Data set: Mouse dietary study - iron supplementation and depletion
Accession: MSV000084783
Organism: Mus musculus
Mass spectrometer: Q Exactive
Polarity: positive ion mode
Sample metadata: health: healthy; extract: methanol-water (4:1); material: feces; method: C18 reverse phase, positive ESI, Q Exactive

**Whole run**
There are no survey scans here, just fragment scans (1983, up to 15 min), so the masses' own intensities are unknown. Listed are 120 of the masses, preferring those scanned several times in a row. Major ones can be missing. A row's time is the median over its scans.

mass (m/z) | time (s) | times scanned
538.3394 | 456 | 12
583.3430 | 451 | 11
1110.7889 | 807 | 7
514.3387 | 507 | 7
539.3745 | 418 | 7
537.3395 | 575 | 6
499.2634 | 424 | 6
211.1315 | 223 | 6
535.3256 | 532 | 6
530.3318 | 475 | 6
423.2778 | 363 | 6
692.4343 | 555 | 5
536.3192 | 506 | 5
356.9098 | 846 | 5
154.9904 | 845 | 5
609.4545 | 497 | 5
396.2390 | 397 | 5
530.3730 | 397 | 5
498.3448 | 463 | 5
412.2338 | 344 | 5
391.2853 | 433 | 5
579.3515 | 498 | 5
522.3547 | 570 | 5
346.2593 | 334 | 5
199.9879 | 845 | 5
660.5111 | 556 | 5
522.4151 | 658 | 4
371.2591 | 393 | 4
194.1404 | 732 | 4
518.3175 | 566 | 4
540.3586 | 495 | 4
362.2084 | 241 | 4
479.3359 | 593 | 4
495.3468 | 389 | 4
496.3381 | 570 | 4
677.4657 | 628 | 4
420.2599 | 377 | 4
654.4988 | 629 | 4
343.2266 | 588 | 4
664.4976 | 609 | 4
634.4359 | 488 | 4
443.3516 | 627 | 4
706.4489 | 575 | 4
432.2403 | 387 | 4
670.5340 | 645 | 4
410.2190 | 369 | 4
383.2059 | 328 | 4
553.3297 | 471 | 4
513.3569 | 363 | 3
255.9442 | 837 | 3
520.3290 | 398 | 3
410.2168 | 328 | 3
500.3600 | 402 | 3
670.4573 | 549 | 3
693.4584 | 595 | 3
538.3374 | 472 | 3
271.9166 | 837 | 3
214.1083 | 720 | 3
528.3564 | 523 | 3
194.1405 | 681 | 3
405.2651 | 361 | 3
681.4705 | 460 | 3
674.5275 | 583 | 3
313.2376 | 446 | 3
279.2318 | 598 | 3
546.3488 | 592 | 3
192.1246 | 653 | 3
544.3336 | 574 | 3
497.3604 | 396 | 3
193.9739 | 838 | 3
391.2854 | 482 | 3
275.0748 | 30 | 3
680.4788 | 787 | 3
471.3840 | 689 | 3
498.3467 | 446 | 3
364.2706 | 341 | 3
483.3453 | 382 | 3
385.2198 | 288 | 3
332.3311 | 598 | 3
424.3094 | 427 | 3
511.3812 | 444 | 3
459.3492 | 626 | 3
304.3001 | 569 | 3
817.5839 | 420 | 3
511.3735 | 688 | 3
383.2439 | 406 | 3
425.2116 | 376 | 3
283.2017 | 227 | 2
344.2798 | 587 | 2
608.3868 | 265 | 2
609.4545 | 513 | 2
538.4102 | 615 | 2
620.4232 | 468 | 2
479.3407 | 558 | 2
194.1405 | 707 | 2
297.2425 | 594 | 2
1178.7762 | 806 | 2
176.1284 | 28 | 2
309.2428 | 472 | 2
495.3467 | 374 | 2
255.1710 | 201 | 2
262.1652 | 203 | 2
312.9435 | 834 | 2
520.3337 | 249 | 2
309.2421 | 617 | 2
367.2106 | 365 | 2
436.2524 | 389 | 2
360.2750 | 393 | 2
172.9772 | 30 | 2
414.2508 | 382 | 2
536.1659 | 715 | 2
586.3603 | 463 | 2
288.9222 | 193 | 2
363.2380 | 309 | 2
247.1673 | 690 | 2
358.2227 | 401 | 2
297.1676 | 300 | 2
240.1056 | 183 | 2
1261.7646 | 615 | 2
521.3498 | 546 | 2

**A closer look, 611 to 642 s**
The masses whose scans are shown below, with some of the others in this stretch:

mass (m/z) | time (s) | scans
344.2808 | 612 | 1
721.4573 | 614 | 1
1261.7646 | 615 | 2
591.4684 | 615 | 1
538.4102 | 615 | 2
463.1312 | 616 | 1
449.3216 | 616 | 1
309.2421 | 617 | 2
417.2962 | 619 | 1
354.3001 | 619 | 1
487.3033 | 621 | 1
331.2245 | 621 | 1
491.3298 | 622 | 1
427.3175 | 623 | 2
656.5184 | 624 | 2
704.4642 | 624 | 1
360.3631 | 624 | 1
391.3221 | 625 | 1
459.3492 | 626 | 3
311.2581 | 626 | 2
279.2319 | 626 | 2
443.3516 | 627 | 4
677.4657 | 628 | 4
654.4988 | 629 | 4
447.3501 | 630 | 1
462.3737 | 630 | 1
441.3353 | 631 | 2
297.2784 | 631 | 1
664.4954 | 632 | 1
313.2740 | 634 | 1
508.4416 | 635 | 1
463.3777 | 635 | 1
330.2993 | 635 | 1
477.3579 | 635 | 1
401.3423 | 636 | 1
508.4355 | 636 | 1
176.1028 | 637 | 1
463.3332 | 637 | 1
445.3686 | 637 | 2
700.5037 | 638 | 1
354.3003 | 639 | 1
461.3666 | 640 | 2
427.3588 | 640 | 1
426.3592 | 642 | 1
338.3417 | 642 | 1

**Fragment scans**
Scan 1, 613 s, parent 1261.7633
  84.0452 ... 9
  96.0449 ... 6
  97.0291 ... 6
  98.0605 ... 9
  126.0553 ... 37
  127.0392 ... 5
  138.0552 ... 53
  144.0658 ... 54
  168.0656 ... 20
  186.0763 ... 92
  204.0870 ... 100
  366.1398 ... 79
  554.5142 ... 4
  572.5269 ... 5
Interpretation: Tentative composition C60H113N2O25+. Another ion of the same compound would help confirm this.
Assigned peaks:
m/z 84.0452 C4H6NO+
m/z 96.0449 C5H6NO+
m/z 97.0291 C5H5O2+
m/z 98.0605 C5H8NO+
m/z 126.0553 C6H8NO2+
m/z 127.0392 C6H7O3+
m/z 138.0552 C7H8NO2+
m/z 144.0658 C6H10NO3+
m/z 168.0656 C8H10NO3+
m/z 186.0763 C8H12NO4+
m/z 204.0870 C8H14NO5+
m/z 366.1398 C14H24NO10+

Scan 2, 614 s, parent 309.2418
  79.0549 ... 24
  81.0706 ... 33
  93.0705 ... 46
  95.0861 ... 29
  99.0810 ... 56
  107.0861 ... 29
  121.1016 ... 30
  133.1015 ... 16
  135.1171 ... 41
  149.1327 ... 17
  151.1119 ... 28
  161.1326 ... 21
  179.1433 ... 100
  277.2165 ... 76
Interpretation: Composition C19H33O3+; not identified further. Likely class: Fatty Acyls.
Assigned peaks:
m/z 79.0549 C6H7+
m/z 81.0706 C6H9+
m/z 93.0705 C7H9+
m/z 95.0861 C7H11+
m/z 99.0810 C6H11O+
m/z 107.0861 C8H11+
m/z 121.1016 C9H13+
m/z 133.1015 C10H13+
m/z 135.1171 C10H15+
m/z 149.1327 C11H17+
m/z 151.1119 C10H15O+
m/z 161.1326 C12H17+
m/z 179.1433 C12H19O+
m/z 277.2165 C18H29O2+ loss of CH4O

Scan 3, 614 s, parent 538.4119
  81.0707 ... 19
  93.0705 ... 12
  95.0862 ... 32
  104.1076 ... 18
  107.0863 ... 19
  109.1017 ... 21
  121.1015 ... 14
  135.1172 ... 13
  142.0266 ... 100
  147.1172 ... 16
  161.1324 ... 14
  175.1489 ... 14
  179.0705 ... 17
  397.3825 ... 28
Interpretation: Small ions: 161.1324 C12H17+, 147.1172 C11H15+, 135.1172 C10H15+, 121.1015 C9H13+, 109.1017 C8H13+, 107.0863 C8H11+, 104.1076 C5H14NO+, 95.0862 C7H11+, 93.0705 C7H9+, 81.0707 C6H9+. Commonly read as 104.1076 (choline), though other structures fit.

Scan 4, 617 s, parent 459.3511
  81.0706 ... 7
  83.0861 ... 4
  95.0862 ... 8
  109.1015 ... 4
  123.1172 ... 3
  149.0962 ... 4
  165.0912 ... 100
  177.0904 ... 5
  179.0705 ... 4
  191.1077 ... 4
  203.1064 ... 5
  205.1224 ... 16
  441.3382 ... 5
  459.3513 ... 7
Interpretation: C29H47O4+; most likely C29H46O4 as [M+H]+. No structure assigned.
Chance of each structure for C29H46O4 [M+H]+:
CC(=CCCC(C)CCCC(C)CCCC1(C)CCc2c(C)c(O)c(C)c(C)c2O1)C(=O)O (in silico), p=14%
Cc1c(C)c2c(c(C=O)c1O)CCC(C)(C(=O)CCC(C)CCCC(C)CCCC(C)C)O2, p=10%
not listed, p=76%
Assigned peaks:
m/z 81.0706 C6H9+
m/z 95.0862 C7H11+
m/z 149.0962 C10H13O+
m/z 165.0912 C10H13O2+
m/z 203.1064 C13H15O2+
m/z 205.1224 C13H17O2+
m/z 441.3382 C29H45O3+ loss of H2O
m/z 459.3513 C29H47O4+ (precursor)

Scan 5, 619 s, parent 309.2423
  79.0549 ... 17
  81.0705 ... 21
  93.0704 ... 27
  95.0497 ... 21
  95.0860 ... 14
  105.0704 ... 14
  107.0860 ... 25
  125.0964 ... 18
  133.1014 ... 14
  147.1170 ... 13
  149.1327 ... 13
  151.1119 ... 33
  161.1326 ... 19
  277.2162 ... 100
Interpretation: Composition C19H33O3+; not identified further. Likely class: Fatty Acyls.
Assigned peaks:
m/z 79.0549 C6H7+
m/z 81.0705 C6H9+
m/z 93.0704 C7H9+
m/z 95.0497 C6H7O+
m/z 95.0860 C7H11+
m/z 105.0704 C8H9+
m/z 107.0860 C8H11+
m/z 125.0964 C8H13O+
m/z 133.1014 C10H13+
m/z 147.1170 C11H15+
m/z 149.1327 C11H17+
m/z 151.1119 C10H15O+
m/z 161.1326 C12H17+
m/z 277.2162 C18H29O2+ loss of CH4O

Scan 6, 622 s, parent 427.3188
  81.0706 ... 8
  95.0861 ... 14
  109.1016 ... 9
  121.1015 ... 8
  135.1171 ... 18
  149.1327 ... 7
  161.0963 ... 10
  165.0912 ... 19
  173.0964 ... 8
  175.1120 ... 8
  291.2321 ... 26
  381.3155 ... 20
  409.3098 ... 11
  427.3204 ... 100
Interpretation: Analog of Cholest-4,6-Dien-3-One (CC(C)CCCC(C)C1CCC2C3C=CC4=CC(=O)CCC4(C)C3CCC12C); mass difference +43.9898, +CO2. 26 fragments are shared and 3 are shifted. Formula C28H42O3, [M+H]+. The formula is firmer than the structure.
Assigned peaks:
m/z 81.0706 C6H9+
m/z 95.0861 C7H11+
m/z 109.1016 C8H13+
m/z 121.1015 C9H13+
m/z 135.1171 C10H15+
m/z 149.1327 C11H17+
m/z 161.0963 C11H13O+
m/z 165.0912 C10H13O2+
m/z 175.1120 C12H15O+
m/z 291.2321 C19H31O2+
m/z 409.3098 C28H41O2+ loss of H2O
m/z 427.3204 C28H43O3+ (precursor)

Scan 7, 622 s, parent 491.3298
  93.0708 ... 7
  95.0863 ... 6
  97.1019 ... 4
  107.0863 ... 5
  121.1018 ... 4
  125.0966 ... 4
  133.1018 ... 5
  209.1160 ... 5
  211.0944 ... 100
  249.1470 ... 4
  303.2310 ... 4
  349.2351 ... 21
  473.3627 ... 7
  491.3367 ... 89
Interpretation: Small ions: 107.0863 C8H11+, 95.0863 C7H11+, 93.0708 C7H9+.

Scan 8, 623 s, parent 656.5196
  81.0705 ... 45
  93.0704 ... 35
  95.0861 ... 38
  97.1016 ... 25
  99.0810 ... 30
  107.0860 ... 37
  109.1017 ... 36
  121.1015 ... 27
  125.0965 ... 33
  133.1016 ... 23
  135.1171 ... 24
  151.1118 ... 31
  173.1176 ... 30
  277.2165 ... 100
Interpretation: Small ions: 135.1171 C10H15+, 133.1016 C10H13+, 121.1015 C9H13+, 109.1017 C8H13+, 107.0860 C8H11+, 99.0810 C6H11O+, 97.1016 C7H13+, 95.0861 C7H11+, 93.0704 C7H9+, 81.0705 C6H9+. Tentative formulas, best first: C36H70N3O7+ 0.13.

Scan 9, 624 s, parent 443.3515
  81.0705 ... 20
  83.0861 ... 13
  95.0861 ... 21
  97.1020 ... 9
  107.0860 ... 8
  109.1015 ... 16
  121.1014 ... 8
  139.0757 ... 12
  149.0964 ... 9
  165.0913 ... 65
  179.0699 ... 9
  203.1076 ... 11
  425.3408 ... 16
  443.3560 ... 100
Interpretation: Composition C29H47O3+; not identified further.
Assigned peaks:
m/z 81.0705 C6H9+
m/z 83.0861 C6H11+
m/z 95.0861 C7H11+
m/z 97.1020 C7H13+
m/z 107.0860 C8H11+
m/z 109.1015 C8H13+
m/z 121.1014 C9H13+
m/z 139.0757 C8H11O2+
m/z 149.0964 C10H13O+
m/z 165.0913 C10H13O2+
m/z 203.1076 C13H15O2+
m/z 425.3408 C29H45O2+ loss of H2O
m/z 443.3560 C29H47O3+ (precursor)

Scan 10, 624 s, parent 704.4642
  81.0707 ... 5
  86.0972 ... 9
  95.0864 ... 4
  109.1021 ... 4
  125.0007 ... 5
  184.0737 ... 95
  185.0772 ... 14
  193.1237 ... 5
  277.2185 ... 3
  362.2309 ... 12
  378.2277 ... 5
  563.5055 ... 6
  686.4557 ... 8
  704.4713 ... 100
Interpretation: ether phosphatidylcholine; PC O-32:8; C40H66NO7P; [M+H]+.
Assigned peaks:
m/z 81.0707 C6H9+
m/z 86.0972 C5H12N+
m/z 95.0864 C7H11+
m/z 109.1021 C8H13+
m/z 125.0007 C2H6O4P+
m/z 184.0737 C5H15NO4P+
m/z 193.1237 C12H17O2+
m/z 686.4557 C40H65NO6P+ loss of H2O
m/z 704.4713 C40H67NO7P+ (precursor)

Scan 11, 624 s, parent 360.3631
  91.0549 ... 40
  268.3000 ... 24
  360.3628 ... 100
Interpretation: Composition C25H46N+; not identified further. Likely class: Benzene and substituted derivatives.
Assigned peaks:
m/z 91.0549 C7H7+
m/z 268.3000 C18H38N+ loss of C7H8
m/z 360.3628 C25H46N+ (precursor)

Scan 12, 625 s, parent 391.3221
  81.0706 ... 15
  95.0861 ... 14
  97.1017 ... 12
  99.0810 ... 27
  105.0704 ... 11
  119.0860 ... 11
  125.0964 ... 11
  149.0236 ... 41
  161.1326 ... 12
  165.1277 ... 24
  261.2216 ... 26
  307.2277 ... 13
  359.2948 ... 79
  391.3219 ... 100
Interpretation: Tentative composition C25H43O3+.
Assigned peaks:
m/z 81.0706 C6H9+
m/z 95.0861 C7H11+
m/z 97.1017 C7H13+
m/z 99.0810 C6H11O+
m/z 105.0704 C8H9+
m/z 119.0860 C9H11+
m/z 125.0964 C8H13O+
m/z 161.1326 C12H17+
m/z 165.1277 C11H17O+
m/z 261.2216 C18H29O+
m/z 307.2277 C19H31O3+ loss of C6H12
m/z 359.2948 C24H39O2+ loss of CH4O
m/z 391.3219 C25H43O3+ (precursor)

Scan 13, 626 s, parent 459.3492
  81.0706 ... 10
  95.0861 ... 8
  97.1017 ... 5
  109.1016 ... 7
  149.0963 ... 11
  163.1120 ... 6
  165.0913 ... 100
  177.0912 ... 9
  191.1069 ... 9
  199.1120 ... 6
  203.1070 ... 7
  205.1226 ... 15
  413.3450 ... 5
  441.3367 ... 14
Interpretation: Composition C29H47O4+; not identified further.
Assigned peaks:
m/z 81.0706 C6H9+
m/z 95.0861 C7H11+
m/z 97.1017 C7H13+
m/z 109.1016 C8H13+
m/z 149.0963 C10H13O+
m/z 163.1120 C11H15O+
m/z 165.0913 C10H13O2+
m/z 177.0912 C11H13O2+
m/z 191.1069 C12H15O2+
m/z 199.1120 C14H15O+
m/z 203.1070 C13H15O2+
m/z 205.1226 C13H17O2+
m/z 413.3450 C28H45O2+ loss of CH2O2
m/z 441.3367 C29H45O3+ loss of H2O

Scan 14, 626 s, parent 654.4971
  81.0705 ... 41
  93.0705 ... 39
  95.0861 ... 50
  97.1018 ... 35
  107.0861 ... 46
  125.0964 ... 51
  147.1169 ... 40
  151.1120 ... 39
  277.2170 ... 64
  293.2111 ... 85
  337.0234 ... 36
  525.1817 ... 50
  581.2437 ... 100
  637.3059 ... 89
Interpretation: C37H68NO8+; most likely C37H64O8 as [M+NH4]+. No structure assigned. This scan alone may not settle the call.
Assigned peaks:
m/z 81.0705 C6H9+
m/z 93.0705 C7H9+
m/z 95.0861 C7H11+
m/z 97.1018 C7H13+
m/z 107.0861 C8H11+
m/z 125.0964 C8H13O+
m/z 147.1169 C11H15+
m/z 151.1120 C10H15O+
m/z 277.2170 C18H29O2+
m/z 293.2111 C18H29O3+

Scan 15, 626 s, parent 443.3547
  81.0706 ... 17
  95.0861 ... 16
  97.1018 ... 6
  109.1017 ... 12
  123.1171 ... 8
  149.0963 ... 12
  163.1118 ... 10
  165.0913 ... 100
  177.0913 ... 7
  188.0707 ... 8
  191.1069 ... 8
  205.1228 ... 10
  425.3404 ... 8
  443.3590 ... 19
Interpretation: Composition C29H47O3+; not identified further. Likely class: Prenol lipids.
Chance of each structure:
13'-carboxy-alpha-tocopherol, Cc1c(C)c2c(c(C)c1O)CCC(C)(CCCC(C)CCCC(C)CCCC(C)C(=O)O)O2 as [M+H-H2O]+, p=9%
CC(C=O)=CCCC(C)CCCC(C)CCCC1(C)CCc2c(C)c(O)c(C)c(C)c2O1 as [M+H]+ (in silico), p=3%
not listed, p=88%
Assigned peaks:
m/z 81.0706 C6H9+
m/z 95.0861 C7H11+
m/z 97.1018 C7H13+
m/z 109.1017 C8H13+
m/z 123.1171 C9H15+
m/z 149.0963 C10H13O+
m/z 163.1118 C11H15O+
m/z 165.0913 C10H13O2+
m/z 177.0913 C11H13O2+
m/z 191.1069 C12H15O2+
m/z 205.1228 C13H17O2+
m/z 443.3590 C29H47O3+ (precursor)

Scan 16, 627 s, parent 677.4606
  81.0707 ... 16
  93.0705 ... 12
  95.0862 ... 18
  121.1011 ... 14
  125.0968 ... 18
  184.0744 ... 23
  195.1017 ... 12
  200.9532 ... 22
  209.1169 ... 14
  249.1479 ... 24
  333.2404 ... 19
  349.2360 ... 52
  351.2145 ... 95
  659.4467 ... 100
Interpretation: Tentative composition C37H66NaO9+.
Assigned peaks:
m/z 81.0707 C6H9+
m/z 93.0705 C7H9+
m/z 95.0862 C7H11+
m/z 121.1011 C9H13+
m/z 125.0968 C8H13O+
m/z 195.1017 C11H15O3+
m/z 249.1479 C13H22NaO3+
m/z 333.2404 C19H34NaO3+
m/z 349.2360 C19H34NaO4+
m/z 351.2145 C18H32NaO5+

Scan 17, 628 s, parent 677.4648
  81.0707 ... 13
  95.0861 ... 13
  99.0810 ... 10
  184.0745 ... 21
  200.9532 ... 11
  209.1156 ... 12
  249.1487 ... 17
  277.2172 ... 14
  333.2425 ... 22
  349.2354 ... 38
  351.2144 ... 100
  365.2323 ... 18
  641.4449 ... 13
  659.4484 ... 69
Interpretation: Mass differences fit 2 H2O to 641.4449. Small ions: 99.0810 C6H11O+, 95.0861 C7H11+, 81.0707 C6H9+.

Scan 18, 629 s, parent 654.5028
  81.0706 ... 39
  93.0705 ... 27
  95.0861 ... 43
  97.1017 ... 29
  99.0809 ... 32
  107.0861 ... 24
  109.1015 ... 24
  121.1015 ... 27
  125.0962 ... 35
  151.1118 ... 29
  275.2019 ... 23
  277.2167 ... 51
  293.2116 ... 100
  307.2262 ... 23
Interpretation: Small ions: 121.1015 C9H13+, 109.1015 C8H13+, 107.0861 C8H11+, 97.1017 C7H13+, 95.0861 C7H11+, 93.0705 C7H9+, 81.0706 C6H9+.

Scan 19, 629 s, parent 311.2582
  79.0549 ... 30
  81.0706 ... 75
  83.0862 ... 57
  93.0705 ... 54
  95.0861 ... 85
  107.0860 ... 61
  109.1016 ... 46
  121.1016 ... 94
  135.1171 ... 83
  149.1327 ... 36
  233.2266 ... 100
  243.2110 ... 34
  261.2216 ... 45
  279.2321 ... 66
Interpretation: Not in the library, but it fragments like FA 16:1 methyl ester offset by +42.0106 = +C2H2O. 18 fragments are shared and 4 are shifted. Formula C19H34O3, [M+H]+. Treat the relationship as a lead only.
Assigned peaks:
m/z 81.0706 C6H9+
m/z 83.0862 C6H11+
m/z 93.0705 C7H9+
m/z 95.0861 C7H11+
m/z 107.0860 C8H11+
m/z 109.1016 C8H13+
m/z 121.1016 C9H13+
m/z 135.1171 C10H15+
m/z 149.1327 C11H17+
m/z 261.2216 C18H29O+
m/z 279.2321 C18H31O2+ loss of CH4O

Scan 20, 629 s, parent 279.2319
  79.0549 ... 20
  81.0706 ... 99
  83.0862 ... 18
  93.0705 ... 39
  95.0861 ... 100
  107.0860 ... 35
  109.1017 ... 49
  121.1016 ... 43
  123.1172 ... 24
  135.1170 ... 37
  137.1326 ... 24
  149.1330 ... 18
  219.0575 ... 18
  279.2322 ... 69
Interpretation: Composition C18H31O2+; not identified further. Likely class: Fatty Acyls.
Assigned peaks:
m/z 79.0549 C6H7+
m/z 81.0706 C6H9+
m/z 83.0862 C6H11+
m/z 93.0705 C7H9+
m/z 95.0861 C7H11+
m/z 107.0860 C8H11+
m/z 109.1017 C8H13+
m/z 121.1016 C9H13+
m/z 123.1172 C9H15+
m/z 135.1170 C10H15+
m/z 137.1326 C10H17+
m/z 149.1330 C11H17+
m/z 279.2322 C18H31O2+ (precursor)

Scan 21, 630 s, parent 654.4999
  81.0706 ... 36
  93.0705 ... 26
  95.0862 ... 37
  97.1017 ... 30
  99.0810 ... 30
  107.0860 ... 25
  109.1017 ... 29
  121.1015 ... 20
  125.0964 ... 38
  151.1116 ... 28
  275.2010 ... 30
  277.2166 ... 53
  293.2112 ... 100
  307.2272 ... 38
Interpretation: C37H68NO8+; most likely C37H64O8 as [M+NH4]+. No structure assigned.
Assigned peaks:
m/z 81.0706 C6H9+
m/z 93.0705 C7H9+
m/z 95.0862 C7H11+
m/z 97.1017 C7H13+
m/z 99.0810 C6H11O+
m/z 107.0860 C8H11+
m/z 109.1017 C8H13+
m/z 121.1015 C9H13+
m/z 125.0964 C8H13O+
m/z 151.1116 C10H15O+
m/z 275.2010 C18H27O2+
m/z 277.2166 C18H29O2+
m/z 293.2112 C18H29O3+
m/z 307.2272 C19H31O3+

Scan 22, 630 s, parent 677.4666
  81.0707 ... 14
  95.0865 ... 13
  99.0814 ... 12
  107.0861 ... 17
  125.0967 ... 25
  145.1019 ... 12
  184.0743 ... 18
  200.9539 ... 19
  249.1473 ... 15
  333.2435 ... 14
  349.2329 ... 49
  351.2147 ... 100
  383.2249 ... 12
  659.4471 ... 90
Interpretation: Small ions: 145.1019 C11H13+, 125.0967 C8H13O+, 107.0861 C8H11+, 99.0814 C6H11O+, 95.0865 C7H11+, 81.0707 C6H9+.

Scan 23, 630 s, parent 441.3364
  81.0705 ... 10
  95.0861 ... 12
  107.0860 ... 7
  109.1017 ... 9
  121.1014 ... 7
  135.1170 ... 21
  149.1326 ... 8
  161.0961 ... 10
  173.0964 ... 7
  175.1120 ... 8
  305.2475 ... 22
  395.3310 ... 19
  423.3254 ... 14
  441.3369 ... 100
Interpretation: Level 3: related to the [M+H]+ ion of Cholest-4,6-Dien-3-One, CC(C)CCCC(C)C1CCC2C3C=CC4=CC(=O)CCC4(C)C3CCC12C, with +C2H2O2 (+58.0055 Da). 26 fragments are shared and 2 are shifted. Likely C29H44O3, observed as [M+H]+. The formula is firmer than the structure.
Assigned peaks:
m/z 81.0705 C6H9+
m/z 95.0861 C7H11+
m/z 107.0860 C8H11+
m/z 109.1017 C8H13+
m/z 121.1014 C9H13+
m/z 135.1170 C10H15+
m/z 149.1326 C11H17+
m/z 161.0961 C11H13O+
m/z 175.1120 C12H15O+
m/z 305.2475 C20H33O2+
m/z 423.3254 C29H43O2+ loss of H2O
m/z 441.3369 C29H45O3+ (precursor)

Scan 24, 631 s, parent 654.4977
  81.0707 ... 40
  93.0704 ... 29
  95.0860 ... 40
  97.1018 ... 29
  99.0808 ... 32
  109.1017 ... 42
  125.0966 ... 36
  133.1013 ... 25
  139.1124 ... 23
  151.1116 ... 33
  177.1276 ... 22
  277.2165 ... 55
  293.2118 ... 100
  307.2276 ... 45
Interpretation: C37H68NO8+; most likely C37H64O8 as [M+NH4]+. No structure assigned.
Assigned peaks:
m/z 81.0707 C6H9+
m/z 93.0704 C7H9+
m/z 95.0860 C7H11+
m/z 97.1018 C7H13+
m/z 99.0808 C6H11O+
m/z 109.1017 C8H13+
m/z 125.0966 C8H13O+
m/z 133.1013 C10H13+
m/z 139.1124 C9H15O+
m/z 151.1116 C10H15O+
m/z 177.1276 C12H17O+
m/z 277.2165 C18H29O2+
m/z 293.2118 C18H29O3+
m/z 307.2276 C19H31O3+

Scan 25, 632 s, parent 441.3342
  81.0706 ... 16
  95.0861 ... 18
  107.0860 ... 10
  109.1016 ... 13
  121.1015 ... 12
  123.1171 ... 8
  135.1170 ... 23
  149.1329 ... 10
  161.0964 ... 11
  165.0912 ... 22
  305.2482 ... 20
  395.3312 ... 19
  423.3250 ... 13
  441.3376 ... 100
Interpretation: Composition C29H45O3+; not identified further. Likely class: Steroids and steroid derivatives.
Assigned peaks:
m/z 81.0706 C6H9+
m/z 95.0861 C7H11+
m/z 107.0860 C8H11+
m/z 109.1016 C8H13+
m/z 121.1015 C9H13+
m/z 123.1171 C9H15+
m/z 135.1170 C10H15+
m/z 149.1329 C11H17+
m/z 161.0964 C11H13O+
m/z 165.0912 C10H13O2+
m/z 305.2482 C20H33O2+
m/z 395.3312 C28H43O+ loss of CH2O2
m/z 423.3250 C29H43O2+ loss of H2O
m/z 441.3376 C29H45O3+ (precursor)

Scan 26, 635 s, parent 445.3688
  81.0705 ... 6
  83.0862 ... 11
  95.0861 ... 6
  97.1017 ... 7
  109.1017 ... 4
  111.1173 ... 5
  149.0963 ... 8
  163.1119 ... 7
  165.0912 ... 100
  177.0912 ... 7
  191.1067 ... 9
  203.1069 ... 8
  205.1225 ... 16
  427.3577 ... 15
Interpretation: Composition C29H49O3+; not identified further. Likely class: Prenol lipids.
Assigned peaks:
m/z 81.0705 C6H9+
m/z 83.0862 C6H11+
m/z 95.0861 C7H11+
m/z 97.1017 C7H13+
m/z 109.1017 C8H13+
m/z 111.1173 C8H15+
m/z 149.0963 C10H13O+
m/z 163.1119 C11H15O+
m/z 165.0912 C10H13O2+
m/z 177.0912 C11H13O2+
m/z 191.1067 C12H15O2+
m/z 203.1069 C13H15O2+
m/z 205.1225 C13H17O2+
m/z 427.3577 C29H47O2+ loss of H2O

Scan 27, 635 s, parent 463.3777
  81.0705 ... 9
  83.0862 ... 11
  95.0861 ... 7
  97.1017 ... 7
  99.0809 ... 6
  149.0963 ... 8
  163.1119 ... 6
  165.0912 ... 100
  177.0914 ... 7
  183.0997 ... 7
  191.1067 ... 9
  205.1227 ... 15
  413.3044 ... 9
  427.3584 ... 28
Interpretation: [M+H]+ of C29H50O4; a weak lead is Cc1c(C)c2c(c(C)c1O)CCC(C)(CCCC(C)CCCC(C)(O)CCCC(C)(C)O)O2 or something close to it. Likely class: Prenol lipids.
Chance of each structure for C29H50O4 [M+H]+:
Cc1c(C)c2c(c(C)c1O)CCC(C)(CCCC(C)CCCC(C)(O)CCCC(C)(C)O)O2, p=14%
Cc1c(C)c2c(c(C)c1O)CCC(C)(CCCC(C)CC(O)CC(C)CCCC(C)(C)O)O2, p=5%
not listed, p=81%
Assigned peaks:
m/z 81.0705 C6H9+
m/z 83.0862 C6H11+
m/z 95.0861 C7H11+
m/z 97.1017 C7H13+
m/z 99.0809 C6H11O+
m/z 149.0963 C10H13O+
m/z 163.1119 C11H15O+
m/z 165.0912 C10H13O2+
m/z 177.0914 C11H13O2+
m/z 191.1067 C12H15O2+
m/z 205.1227 C13H17O2+
m/z 427.3584 C29H47O2+ loss of 2 H2O

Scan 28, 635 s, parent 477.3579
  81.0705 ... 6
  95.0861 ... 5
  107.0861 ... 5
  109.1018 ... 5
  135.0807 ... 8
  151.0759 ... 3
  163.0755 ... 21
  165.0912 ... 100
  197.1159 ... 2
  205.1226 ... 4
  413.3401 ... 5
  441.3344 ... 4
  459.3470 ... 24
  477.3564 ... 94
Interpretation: Composition C29H49O5+; not identified further. Likely class: Prenol lipids.
Assigned peaks:
m/z 81.0705 C6H9+
m/z 95.0861 C7H11+
m/z 107.0861 C8H11+
m/z 109.1018 C8H13+
m/z 135.0807 C9H11O+
m/z 163.0755 C10H11O2+
m/z 165.0912 C10H13O2+
m/z 459.3470 C29H47O4+ loss of H2O
m/z 477.3564 C29H49O5+ (precursor)

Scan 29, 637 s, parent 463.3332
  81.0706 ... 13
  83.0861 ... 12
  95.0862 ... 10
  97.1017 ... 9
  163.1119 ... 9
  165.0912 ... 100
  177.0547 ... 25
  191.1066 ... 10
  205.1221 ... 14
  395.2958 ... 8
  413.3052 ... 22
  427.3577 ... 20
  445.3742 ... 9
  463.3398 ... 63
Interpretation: Mass differences fit HCl to 427.3577. Small ions: 97.1017 C7H13+, 95.0862 C7H11+, 83.0861 C6H11+, 81.0706 C6H9+.

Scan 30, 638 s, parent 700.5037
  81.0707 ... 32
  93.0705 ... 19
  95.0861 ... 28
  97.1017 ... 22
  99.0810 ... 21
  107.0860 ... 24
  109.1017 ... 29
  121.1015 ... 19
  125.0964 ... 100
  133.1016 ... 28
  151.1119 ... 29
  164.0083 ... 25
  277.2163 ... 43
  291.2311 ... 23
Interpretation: Small ions: 133.1016 C10H13+, 121.1015 C9H13+, 109.1017 C8H13+, 107.0860 C8H11+, 99.0810 C6H11O+, 97.1017 C7H13+, 95.0861 C7H11+, 93.0705 C7H9+, 81.0707 C6H9+.

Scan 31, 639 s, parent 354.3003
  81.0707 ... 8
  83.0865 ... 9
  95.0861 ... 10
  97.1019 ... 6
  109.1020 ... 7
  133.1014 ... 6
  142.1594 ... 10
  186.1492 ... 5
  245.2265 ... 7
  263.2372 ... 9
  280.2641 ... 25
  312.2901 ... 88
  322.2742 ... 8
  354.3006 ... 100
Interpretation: Composition C21H40NO3+; not identified further.
Assigned peaks:
m/z 81.0707 C6H9+
m/z 83.0865 C6H11+
m/z 95.0861 C7H11+
m/z 97.1019 C7H13+
m/z 109.1020 C8H13+
m/z 133.1014 C10H13+
m/z 142.1594 C9H20N+
m/z 186.1492 C10H20NO2+
m/z 245.2265 C18H29+
m/z 263.2372 C18H31O+ loss of C3H9NO2
m/z 280.2641 C18H34NO+ loss of C3H6O2
m/z 312.2901 C19H38NO2+ loss of C2H2O
m/z 322.2742 C20H36NO2+ loss of CH4O
m/z 354.3006 C21H40NO3+ (precursor)

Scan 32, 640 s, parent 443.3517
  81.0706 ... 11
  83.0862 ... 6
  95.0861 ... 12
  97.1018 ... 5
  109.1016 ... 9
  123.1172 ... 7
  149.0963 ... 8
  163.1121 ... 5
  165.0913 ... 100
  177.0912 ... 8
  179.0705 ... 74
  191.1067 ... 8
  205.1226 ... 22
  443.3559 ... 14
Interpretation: Composition C29H47O3+; not identified further. Likely class: Prenol lipids.
Assigned peaks:
m/z 81.0706 C6H9+
m/z 83.0862 C6H11+
m/z 95.0861 C7H11+
m/z 97.1018 C7H13+
m/z 109.1016 C8H13+
m/z 123.1172 C9H15+
m/z 149.0963 C10H13O+
m/z 163.1121 C11H15O+
m/z 165.0913 C10H13O2+
m/z 177.0912 C11H13O2+
m/z 179.0705 C10H11O3+
m/z 191.1067 C12H15O2+
m/z 205.1226 C13H17O2+
m/z 443.3559 C29H47O3+ (precursor)

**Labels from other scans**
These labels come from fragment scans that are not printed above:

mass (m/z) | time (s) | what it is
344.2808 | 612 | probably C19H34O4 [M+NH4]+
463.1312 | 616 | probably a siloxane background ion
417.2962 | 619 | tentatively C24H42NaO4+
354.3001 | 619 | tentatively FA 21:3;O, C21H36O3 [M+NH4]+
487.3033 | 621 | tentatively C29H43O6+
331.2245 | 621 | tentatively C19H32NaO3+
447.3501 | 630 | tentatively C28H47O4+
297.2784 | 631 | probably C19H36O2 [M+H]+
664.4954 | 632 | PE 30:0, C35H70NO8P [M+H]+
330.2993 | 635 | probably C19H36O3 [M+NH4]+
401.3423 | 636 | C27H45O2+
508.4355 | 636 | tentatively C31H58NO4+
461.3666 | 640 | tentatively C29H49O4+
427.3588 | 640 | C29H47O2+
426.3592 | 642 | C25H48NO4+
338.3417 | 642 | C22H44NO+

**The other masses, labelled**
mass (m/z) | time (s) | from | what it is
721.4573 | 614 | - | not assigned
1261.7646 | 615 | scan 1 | tentatively C60H113N2O25+
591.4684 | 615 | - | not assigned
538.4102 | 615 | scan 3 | not assigned
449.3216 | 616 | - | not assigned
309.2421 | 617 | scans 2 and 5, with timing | probably [M+H-H2O]+ of the molecule that gives 344.2808 (C19H34O4)
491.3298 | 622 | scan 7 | not assigned
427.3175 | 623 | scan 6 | probably C28H42O3 [M+H]+
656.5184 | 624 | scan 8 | not assigned
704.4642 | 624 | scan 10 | PC O-32:8, C40H66NO7P [M+H]+
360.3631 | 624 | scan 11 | C25H46N+
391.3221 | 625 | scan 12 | tentatively C25H43O3+
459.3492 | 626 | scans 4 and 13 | probably C29H46O4 [M+H]+
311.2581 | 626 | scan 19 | probably C19H34O3 [M+H]+
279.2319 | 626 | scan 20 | C18H31O2+
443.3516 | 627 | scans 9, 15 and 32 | C29H47O3+
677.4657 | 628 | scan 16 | tentatively C37H66NaO9+
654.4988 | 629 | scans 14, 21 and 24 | probably C37H64O8 [M+NH4]+
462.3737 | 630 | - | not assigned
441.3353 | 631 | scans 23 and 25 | probably C29H44O3 [M+H]+
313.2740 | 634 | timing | probably [M+H]+ of the molecule that gives 330.2993 (C19H36O3)
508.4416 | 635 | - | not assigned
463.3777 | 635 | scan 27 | tentatively Cc1c(C)c2c(c(C)c1O)CCC(C)(CCCC(C)CCCC(C)(O)CCCC(C)(C)O)O2 or an isomer, C29H50O4 [M+H]+
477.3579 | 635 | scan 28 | C29H49O5+
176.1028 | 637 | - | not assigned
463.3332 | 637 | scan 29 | not assigned
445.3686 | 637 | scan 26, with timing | probably [M+H-H2O]+ of the molecule that gives 463.3777 (C29H50O4)
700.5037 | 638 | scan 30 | not assigned
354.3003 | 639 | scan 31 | C21H40NO3+

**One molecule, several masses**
- At 612 s, 2 masses probably come from one molecule, C19H34O4: 344.2808 [M+NH4]+ and 309.2421 [M+H-H2O]+.
- At 635 s, 2 masses probably come from one molecule, tentatively Cc1c(C)c2c(c(C)c1O)CCC(C)(CCCC(C)CCCC(C)(O)CCCC(C)(C)O)O2 or an isomer (C29H50O4): 463.3777 [M+H]+ and 445.3686 [M+H-H2O]+.
- At 635 s, 2 masses probably come from one molecule, C19H36O3: 330.2993 [M+NH4]+ and 313.2740 [M+H]+.